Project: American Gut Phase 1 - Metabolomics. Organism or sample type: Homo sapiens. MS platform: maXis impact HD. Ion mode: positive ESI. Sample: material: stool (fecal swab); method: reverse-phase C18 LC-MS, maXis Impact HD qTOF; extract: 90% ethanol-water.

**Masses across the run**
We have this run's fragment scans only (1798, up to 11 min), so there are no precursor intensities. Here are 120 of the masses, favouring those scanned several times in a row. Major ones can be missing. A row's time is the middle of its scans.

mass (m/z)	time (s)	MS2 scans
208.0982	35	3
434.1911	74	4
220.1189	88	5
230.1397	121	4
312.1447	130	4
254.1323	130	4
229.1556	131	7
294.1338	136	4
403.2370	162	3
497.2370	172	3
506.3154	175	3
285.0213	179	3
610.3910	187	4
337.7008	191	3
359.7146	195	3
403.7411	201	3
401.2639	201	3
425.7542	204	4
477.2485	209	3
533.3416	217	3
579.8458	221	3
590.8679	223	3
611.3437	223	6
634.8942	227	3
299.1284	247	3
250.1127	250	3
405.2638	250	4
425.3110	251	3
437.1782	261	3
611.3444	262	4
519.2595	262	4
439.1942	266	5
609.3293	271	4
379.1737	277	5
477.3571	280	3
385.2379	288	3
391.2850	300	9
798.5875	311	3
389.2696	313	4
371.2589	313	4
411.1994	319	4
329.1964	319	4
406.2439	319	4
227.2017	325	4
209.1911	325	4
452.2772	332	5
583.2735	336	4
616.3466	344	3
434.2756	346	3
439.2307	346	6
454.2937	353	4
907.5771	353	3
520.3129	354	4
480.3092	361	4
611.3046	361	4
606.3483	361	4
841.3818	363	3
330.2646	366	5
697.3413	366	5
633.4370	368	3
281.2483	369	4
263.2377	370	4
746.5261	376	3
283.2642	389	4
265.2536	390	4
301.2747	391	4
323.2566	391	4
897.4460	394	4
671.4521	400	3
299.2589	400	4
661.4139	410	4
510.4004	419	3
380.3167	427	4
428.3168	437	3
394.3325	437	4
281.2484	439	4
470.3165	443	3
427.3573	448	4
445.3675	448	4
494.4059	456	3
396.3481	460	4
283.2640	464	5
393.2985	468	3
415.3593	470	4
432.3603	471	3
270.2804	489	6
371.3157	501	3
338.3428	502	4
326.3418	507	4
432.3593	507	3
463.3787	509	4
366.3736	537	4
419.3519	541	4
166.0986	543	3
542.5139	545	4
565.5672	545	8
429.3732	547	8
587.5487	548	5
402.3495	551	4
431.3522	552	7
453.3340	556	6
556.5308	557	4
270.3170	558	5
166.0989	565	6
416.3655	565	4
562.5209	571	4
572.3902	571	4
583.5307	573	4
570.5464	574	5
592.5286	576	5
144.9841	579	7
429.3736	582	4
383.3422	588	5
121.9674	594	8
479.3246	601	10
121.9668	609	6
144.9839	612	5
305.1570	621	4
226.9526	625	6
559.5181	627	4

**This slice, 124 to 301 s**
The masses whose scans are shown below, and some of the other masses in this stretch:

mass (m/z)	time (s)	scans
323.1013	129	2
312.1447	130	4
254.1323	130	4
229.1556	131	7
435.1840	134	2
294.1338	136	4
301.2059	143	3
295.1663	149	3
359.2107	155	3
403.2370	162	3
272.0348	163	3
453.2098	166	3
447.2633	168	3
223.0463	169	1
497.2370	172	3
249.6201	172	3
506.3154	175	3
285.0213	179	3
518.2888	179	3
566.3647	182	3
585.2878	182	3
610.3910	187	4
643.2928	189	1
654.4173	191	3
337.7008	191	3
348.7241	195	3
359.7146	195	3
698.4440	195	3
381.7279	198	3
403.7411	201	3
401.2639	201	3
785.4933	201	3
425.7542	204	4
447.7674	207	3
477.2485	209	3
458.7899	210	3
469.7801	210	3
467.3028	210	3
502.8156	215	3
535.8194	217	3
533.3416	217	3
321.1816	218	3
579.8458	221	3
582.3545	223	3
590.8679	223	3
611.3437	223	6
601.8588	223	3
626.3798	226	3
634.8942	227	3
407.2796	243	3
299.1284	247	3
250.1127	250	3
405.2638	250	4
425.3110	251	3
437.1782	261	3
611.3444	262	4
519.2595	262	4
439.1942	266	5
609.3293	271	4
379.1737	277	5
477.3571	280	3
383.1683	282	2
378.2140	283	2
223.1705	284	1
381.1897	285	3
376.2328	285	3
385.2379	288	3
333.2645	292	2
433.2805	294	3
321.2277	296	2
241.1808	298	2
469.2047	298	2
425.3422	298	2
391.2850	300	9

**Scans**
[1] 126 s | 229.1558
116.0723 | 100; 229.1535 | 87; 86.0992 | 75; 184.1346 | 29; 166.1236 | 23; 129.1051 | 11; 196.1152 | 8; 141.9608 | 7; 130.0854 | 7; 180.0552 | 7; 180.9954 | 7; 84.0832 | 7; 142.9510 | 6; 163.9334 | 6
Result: Mass differences fit CH3NO to 184.1346. Small ions: 116.0723 C5H10NO2+. No formula scored well. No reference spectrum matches.

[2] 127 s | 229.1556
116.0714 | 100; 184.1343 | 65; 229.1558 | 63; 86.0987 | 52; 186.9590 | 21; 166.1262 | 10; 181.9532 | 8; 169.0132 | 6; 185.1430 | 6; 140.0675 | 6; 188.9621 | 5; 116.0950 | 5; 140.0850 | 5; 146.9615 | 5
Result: Ion C11H21N2O3+, likely [M+H]+ of C11H20N2O3; structure open. Likely class: Carboxylic acids and derivatives. A better scan would help confirm this.
Annotated peaks:
116.0714 C5H10NO2+ (loss of C6H11NO)
184.1343 C10H18NO2+ (loss of CH3NO)
229.1558 C11H21N2O3+ (precursor)
Possible structures for C11H20N2O3 [M+H]+ (probability):
0.17 H-Ile-Pro-OH, CCC(C)C(N)C(=O)N1CCCC1C(=O)O
0.05 Leucylproline, CC(C)CC(N)C(=O)N1CCCC1C(=O)O
0.78 something else

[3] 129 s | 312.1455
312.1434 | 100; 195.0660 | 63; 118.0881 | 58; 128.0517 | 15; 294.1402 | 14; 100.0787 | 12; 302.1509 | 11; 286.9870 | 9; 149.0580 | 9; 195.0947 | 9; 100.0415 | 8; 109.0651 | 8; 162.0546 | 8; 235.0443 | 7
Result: Small ions: 118.0881 C5H12NO2+. No formula scored well. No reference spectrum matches.

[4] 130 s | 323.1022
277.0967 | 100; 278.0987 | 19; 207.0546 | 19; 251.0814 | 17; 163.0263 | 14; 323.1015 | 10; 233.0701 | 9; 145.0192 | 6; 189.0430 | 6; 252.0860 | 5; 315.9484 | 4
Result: Likely metal adduct ion.

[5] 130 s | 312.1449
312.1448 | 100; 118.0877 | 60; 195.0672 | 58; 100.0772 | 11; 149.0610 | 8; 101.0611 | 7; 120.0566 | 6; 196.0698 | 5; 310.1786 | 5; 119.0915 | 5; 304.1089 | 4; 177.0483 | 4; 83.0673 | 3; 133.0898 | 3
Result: Ion formula probably C15H22NO6+.
Annotated peaks:
100.0772 C5H10NO+
101.0611 C5H9O2+
118.0877 C5H12NO2+ (loss of C10H10O4)
149.0610 C9H9O2+ (loss of C6H13NO4)
195.0672 C10H11O4+ (loss of C5H11NO2)
312.1448 C15H22NO6+ (precursor)

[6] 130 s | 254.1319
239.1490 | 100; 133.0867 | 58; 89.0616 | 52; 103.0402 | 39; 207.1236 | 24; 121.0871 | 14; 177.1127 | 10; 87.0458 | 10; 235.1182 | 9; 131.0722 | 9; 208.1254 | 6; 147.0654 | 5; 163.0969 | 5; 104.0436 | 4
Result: No formula scored well. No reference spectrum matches.

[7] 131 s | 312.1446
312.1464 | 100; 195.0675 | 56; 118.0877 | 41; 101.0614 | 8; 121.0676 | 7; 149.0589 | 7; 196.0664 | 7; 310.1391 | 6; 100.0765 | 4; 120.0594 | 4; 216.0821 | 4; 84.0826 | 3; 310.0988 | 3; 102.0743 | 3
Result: Ion formula probably C15H22NO6+.
Annotated peaks:
100.0765 C5H10NO+
101.0614 C5H9O2+
118.0877 C5H12NO2+ (loss of C10H10O4)
195.0675 C10H11O4+ (loss of C5H11NO2)
312.1464 C15H22NO6+ (precursor)

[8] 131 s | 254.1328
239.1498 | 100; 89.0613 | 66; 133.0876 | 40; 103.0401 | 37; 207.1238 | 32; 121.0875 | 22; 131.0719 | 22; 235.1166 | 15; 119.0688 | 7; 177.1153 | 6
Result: No formula scored well. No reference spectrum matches.

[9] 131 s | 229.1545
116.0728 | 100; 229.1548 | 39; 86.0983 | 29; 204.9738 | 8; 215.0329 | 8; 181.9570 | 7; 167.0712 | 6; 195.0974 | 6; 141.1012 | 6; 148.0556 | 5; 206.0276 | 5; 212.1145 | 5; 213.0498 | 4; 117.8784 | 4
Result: Ion formula C11H21N2O3+; adduct and structure open. A better scan would help confirm this. Some main peaks are unassigned, so the spectrum may be mixed.

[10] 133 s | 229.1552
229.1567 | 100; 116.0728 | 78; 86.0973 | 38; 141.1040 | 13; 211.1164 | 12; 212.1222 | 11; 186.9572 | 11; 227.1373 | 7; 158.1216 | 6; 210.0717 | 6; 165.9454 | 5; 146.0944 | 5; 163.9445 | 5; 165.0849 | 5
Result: Ion formula C11H21N2O3+; adduct and structure open. A better scan would help confirm this.

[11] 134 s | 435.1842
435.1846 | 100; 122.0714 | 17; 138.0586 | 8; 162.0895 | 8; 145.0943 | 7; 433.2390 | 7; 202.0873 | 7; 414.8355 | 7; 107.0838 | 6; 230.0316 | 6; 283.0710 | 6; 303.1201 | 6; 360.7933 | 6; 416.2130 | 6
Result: Small ions: 122.0714 C6H8N3+. No formula scored well. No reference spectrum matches.

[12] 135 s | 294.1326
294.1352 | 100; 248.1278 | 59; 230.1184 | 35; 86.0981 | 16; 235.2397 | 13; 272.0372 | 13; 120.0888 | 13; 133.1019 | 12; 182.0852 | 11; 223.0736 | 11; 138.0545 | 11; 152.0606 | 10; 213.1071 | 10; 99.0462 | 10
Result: Ion formula C15H20NO5+; adduct and structure open. A better scan would help confirm this.

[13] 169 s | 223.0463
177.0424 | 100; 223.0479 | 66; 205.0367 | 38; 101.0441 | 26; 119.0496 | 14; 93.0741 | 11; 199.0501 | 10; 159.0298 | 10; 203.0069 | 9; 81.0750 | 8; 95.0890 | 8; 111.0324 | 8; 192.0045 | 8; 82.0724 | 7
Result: Ion formula probably C8H15O3S2+. The call may need more than this one scan.
Annotated peaks:
119.0496 C8H7O+
177.0424 C7H13OS2+ (loss of CH2O2)
205.0367 C8H13O2S2+ (loss of H2O)
223.0479 C8H15O3S2+ (precursor)
Possible structures for C8H14O3S2 [M+H]+ (probability):
0.11 O=C(O)C(O)CCCC1CCSS1 (in silico)
0.05 5-(1-oxodithiolan-3-yl)pentanoic acid, O=C(O)CCCCC1CC[S+]([O-])S1
0.03 2-(dithiolan-4-yl)-2-hydroxypentanoic acid, CCCC(O)(C(=O)O)C1CSSC1
0.81 something else

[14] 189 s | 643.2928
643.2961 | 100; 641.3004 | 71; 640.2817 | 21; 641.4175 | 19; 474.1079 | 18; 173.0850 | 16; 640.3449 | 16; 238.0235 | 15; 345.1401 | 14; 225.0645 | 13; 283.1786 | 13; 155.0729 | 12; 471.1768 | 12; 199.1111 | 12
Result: No formula scored well. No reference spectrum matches.

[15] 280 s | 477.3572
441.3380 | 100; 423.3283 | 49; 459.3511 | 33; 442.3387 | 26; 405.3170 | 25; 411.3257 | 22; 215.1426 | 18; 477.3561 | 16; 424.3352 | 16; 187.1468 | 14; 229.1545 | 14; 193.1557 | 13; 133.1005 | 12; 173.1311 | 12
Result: Ion formula probably C29H49O5+.
Annotated peaks:
405.3170 C29H41O+
423.3283 C29H43O2+ (loss of 3 H2O)
424.3352 C29H44O2+•
441.3380 C29H45O3+ (loss of 2 H2O)
459.3511 C29H47O4+ (loss of H2O)
477.3561 C29H49O5+ (precursor)

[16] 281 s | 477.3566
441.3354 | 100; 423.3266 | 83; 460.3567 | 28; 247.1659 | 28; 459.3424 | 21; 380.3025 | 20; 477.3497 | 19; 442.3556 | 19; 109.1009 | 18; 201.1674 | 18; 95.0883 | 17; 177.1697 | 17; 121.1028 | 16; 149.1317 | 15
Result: Ion formula probably C29H49O5+. A better scan would help confirm this.

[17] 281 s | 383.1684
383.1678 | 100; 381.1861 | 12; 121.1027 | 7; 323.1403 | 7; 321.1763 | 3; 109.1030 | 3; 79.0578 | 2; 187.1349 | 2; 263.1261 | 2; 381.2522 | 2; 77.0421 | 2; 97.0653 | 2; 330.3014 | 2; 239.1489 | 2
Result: Small ions: 121.1027 C9H13+, 109.1030 C8H13+. No formula scored well. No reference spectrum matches.

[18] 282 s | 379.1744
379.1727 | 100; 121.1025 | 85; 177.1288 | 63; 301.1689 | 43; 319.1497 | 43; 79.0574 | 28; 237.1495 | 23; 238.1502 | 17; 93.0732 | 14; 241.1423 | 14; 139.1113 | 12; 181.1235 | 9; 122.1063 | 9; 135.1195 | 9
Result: Small ions: 121.1025 C9H13+. No formula scored well. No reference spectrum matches.

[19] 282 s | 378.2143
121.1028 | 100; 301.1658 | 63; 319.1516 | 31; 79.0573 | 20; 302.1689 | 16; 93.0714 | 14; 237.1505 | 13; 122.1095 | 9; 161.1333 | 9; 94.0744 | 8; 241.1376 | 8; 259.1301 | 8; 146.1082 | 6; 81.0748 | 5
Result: Ion C17H32NO8+, likely [M+NH4]+ of C17H28O8; structure open. Likely class: Carboxylic acids and derivatives. A better scan would help confirm this.
Annotated peaks:
93.0714 C7H9+
121.1028 C9H13+
161.1333 C12H17+
237.1505 C14H21O3+
301.1658 C15H25O6+ (loss of C2H7NO2)
Possible structures for C17H28O8 [M+NH4]+ (probability):
0.13 [5-acetyloxy-3,3-bis(2-acetyloxyethyl)pentyl] acetate, CC(=O)OCCC(CCOC(C)=O)(CCOC(C)=O)CCOC(C)=O
0.10 4,6,8-triacetyloxynonan-2-yl acetate, CC(=O)OC(C)CC(CC(CC(C)OC(C)=O)OC(C)=O)OC(C)=O
0.05 [(2R,3R,4R,5S)-3,4,5-triacetyloxynonan-2-yl] acetate, CCCCC(OC(C)=O)C(OC(C)=O)C(OC(C)=O)C(C)OC(C)=O
0.72 something else

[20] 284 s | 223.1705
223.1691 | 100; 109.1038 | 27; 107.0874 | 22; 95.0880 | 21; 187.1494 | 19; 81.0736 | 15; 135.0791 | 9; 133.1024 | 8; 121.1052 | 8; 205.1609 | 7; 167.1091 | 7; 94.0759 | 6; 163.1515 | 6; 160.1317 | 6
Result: Mass differences fit H2O to 205.1609, 2 H2O to 187.1494, C4H8 to 167.1091, C2H4O2 to 163.1515. No formula scored well. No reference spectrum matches.

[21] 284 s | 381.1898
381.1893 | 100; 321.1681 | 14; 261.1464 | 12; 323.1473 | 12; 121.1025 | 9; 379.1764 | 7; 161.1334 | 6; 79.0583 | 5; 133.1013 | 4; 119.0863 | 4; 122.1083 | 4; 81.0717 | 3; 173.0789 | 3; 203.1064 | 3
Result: Ion formula probably C18H30NaO7+.

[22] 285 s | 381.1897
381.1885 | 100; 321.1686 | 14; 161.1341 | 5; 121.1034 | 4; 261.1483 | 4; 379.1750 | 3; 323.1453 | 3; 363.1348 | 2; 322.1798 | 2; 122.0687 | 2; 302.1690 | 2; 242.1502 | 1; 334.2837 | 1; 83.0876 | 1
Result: Small ions: 161.1341 C12H17+. No formula scored well. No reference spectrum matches.

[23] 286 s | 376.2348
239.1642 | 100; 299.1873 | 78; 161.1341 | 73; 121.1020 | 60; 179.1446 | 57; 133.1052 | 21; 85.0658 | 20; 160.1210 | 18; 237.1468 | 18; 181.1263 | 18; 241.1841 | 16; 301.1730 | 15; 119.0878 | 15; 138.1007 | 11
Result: Ion C18H34NO7+, likely [M+NH4]+ of C18H30O7; structure open. A better scan would help confirm this.
Annotated peaks:
85.0658 C5H9O+
121.1020 C9H13+
161.1341 C12H17+
179.1446 C12H19O+ (loss of C6H15NO6)
241.1841 C17H23N+•
299.1873 C16H27O5+ (loss of C2H7NO2)

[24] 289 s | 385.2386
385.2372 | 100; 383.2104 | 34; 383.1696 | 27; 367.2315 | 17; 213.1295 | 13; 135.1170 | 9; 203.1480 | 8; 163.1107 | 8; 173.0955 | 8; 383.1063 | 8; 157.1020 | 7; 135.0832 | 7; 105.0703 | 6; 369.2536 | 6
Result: Mass differences fit H2O to 367.2315. Small ions: 157.1020 C12H13+, 105.0703 C8H9+. No formula scored well. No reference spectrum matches.

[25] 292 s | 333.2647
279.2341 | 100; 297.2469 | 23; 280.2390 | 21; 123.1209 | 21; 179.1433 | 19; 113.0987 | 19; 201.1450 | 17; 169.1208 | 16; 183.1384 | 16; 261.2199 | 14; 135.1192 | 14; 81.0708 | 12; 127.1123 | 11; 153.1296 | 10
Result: Ion formula probably C18H37O5+.

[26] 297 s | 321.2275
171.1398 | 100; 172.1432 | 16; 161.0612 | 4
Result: [M+H]+ of C16H32O6, probably 2-[2-[2-(2-hydroxyethoxy)ethoxy]ethoxy]ethyl octanoate, CCCCCCCC(=O)OCCOCCOCCOCCO. Likely class: Fatty Acyls. A better scan would help confirm this.
Annotated peaks:
171.1398 C10H19O2+ from *CCOC(=O)CCCCCCC
Possible structures for C16H32O6 [M+H]+ (probability):
0.74 2-[2-[2-(2-hydroxyethoxy)ethoxy]ethoxy]ethyl octanoate, CCCCCCCC(=O)OCCOCCOCCOCCO
0.26 something else

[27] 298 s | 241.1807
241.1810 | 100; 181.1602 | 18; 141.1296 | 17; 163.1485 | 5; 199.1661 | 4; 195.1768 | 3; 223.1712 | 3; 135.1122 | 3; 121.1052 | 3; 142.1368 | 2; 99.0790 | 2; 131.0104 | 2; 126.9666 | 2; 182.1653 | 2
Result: Ion formula probably C14H25O3+.
Annotated peaks:
163.1485 C12H19+ (loss of C2H6O3)
181.1602 C12H21O+ (loss of C2H4O2)
195.1768 C13H23O+ (loss of CH2O2)
223.1712 C14H23O2+ (loss of H2O)
241.1810 C14H25O3+ (precursor)

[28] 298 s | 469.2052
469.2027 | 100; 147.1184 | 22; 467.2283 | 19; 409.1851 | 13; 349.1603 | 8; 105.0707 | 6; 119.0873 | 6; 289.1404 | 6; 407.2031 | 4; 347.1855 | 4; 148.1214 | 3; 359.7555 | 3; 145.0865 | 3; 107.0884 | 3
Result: Mass differences fit C2H4O2 to 409.1851. Small ions: 147.1184 C11H15+, 119.0873 C9H11+, 105.0707 C8H9+. No formula scored well. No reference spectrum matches.

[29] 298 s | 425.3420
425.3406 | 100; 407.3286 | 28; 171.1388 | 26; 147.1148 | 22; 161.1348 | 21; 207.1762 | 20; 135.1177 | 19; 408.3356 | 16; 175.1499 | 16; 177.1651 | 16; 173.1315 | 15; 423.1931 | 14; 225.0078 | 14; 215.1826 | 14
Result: Small ions: 135.1177 C10H15+. No formula scored well. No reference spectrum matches.

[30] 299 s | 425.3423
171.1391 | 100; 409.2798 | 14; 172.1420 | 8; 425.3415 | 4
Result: Ion formula probably C29H45O2+. A better scan would help confirm this.
Annotated peaks:
171.1391 C10H19O2+
425.3415 C29H45O2+ (precursor)

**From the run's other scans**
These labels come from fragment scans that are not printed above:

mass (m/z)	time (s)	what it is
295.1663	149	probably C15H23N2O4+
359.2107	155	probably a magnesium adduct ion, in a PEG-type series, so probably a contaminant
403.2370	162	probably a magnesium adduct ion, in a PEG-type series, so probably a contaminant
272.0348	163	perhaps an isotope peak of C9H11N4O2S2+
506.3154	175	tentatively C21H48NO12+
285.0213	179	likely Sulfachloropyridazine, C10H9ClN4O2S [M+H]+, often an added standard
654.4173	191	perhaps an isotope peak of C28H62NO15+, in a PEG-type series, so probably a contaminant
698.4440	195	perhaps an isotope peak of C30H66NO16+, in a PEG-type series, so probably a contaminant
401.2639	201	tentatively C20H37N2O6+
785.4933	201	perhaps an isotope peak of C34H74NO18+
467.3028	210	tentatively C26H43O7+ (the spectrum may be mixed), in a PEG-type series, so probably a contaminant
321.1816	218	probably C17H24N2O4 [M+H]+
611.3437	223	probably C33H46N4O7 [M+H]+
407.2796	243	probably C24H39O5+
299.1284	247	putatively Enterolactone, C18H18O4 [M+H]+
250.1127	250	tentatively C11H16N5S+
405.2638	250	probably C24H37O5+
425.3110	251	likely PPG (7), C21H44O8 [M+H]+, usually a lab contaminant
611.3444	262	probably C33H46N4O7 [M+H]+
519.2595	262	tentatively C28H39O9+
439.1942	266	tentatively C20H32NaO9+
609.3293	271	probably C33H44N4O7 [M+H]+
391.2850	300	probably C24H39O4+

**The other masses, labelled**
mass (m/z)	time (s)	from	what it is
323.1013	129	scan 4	probably a metal adduct ion
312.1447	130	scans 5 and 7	tentatively C15H22NO6+
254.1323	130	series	likely an ethoxylated polymer, in a series with steps of C2H4O
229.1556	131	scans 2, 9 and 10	probably C11H20N2O3 [M+H]+
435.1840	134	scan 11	unassigned
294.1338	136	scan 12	probably C15H20NO5+
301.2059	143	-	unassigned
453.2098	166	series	likely an ethoxylated polymer, in a series with steps of C2H4O
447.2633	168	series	likely an ethoxylated polymer, in a series with steps of C2H4O
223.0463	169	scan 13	tentatively C8H15O3S2+
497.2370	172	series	likely an ethoxylated polymer, in a series with steps of C2H4O
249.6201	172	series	likely an ethoxylated polymer, in a series with steps of C2H4O
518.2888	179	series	likely an ethoxylated polymer, in a series with steps of C2H4O
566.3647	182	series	likely an ethoxylated polymer, in a series with steps of C2H4O
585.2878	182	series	likely an ethoxylated polymer, in a series with steps of C2H4O
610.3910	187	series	likely an ethoxylated polymer, in a series with steps of C2H4O
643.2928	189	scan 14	unassigned
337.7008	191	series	likely an ethoxylated polymer, in a series with steps of C2H4O
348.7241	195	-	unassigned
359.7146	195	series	likely an ethoxylated polymer, in a series with steps of C2H4O
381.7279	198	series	likely an ethoxylated polymer, in a series with steps of C2H4O
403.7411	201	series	likely an ethoxylated polymer, in a series with steps of C2H4O
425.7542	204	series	likely an ethoxylated polymer, in a series with steps of C2H4O
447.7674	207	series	likely an ethoxylated polymer, in a series with steps of C2H4O
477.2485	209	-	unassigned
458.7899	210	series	likely an ethoxylated polymer, in a series with steps of C2H4O
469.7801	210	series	likely an ethoxylated polymer, in a series with steps of C2H4O
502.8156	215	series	likely an ethoxylated polymer, in a series with steps of C2H4O
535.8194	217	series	likely an ethoxylated polymer, in a series with steps of C2H4O
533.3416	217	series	likely an ethoxylated polymer, in a series with steps of C2H4O
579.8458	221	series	likely an ethoxylated polymer, in a series with steps of C2H4O
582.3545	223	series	likely an ethoxylated polymer, in a series with steps of C2H4O
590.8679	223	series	likely an ethoxylated polymer, in a series with steps of C2H4O
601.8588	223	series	likely an ethoxylated polymer, in a series with steps of C2H4O
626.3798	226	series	likely an ethoxylated polymer, in a series with steps of C2H4O
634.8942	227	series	likely an ethoxylated polymer, in a series with steps of C2H4O
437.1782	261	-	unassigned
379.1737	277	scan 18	unassigned
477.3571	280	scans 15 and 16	tentatively C29H49O5+
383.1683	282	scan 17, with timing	probably [M+Na]+ of the molecule that gives 378.2140 (C17H28O8)
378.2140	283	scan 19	probably C17H28O8 [M+NH4]+
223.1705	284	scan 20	unassigned
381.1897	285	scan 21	tentatively C18H30NaO7+
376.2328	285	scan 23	probably C18H30O7 [M+NH4]+
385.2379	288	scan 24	unassigned
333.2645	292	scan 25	tentatively C18H37O5+
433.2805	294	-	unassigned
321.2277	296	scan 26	likely 2-[2-[2-(2-hydroxyethoxy)ethoxy]ethoxy]ethyl octanoate, C16H32O6 [M+H]+, usually a lab contaminant
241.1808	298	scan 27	tentatively C14H25O3+
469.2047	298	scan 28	unassigned
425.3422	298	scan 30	tentatively C29H45O2+

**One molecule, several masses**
- At 283 s, 2 masses probably come from one molecule, C17H28O8: 378.2140 [M+NH4]+ and 383.1683 [M+Na]+.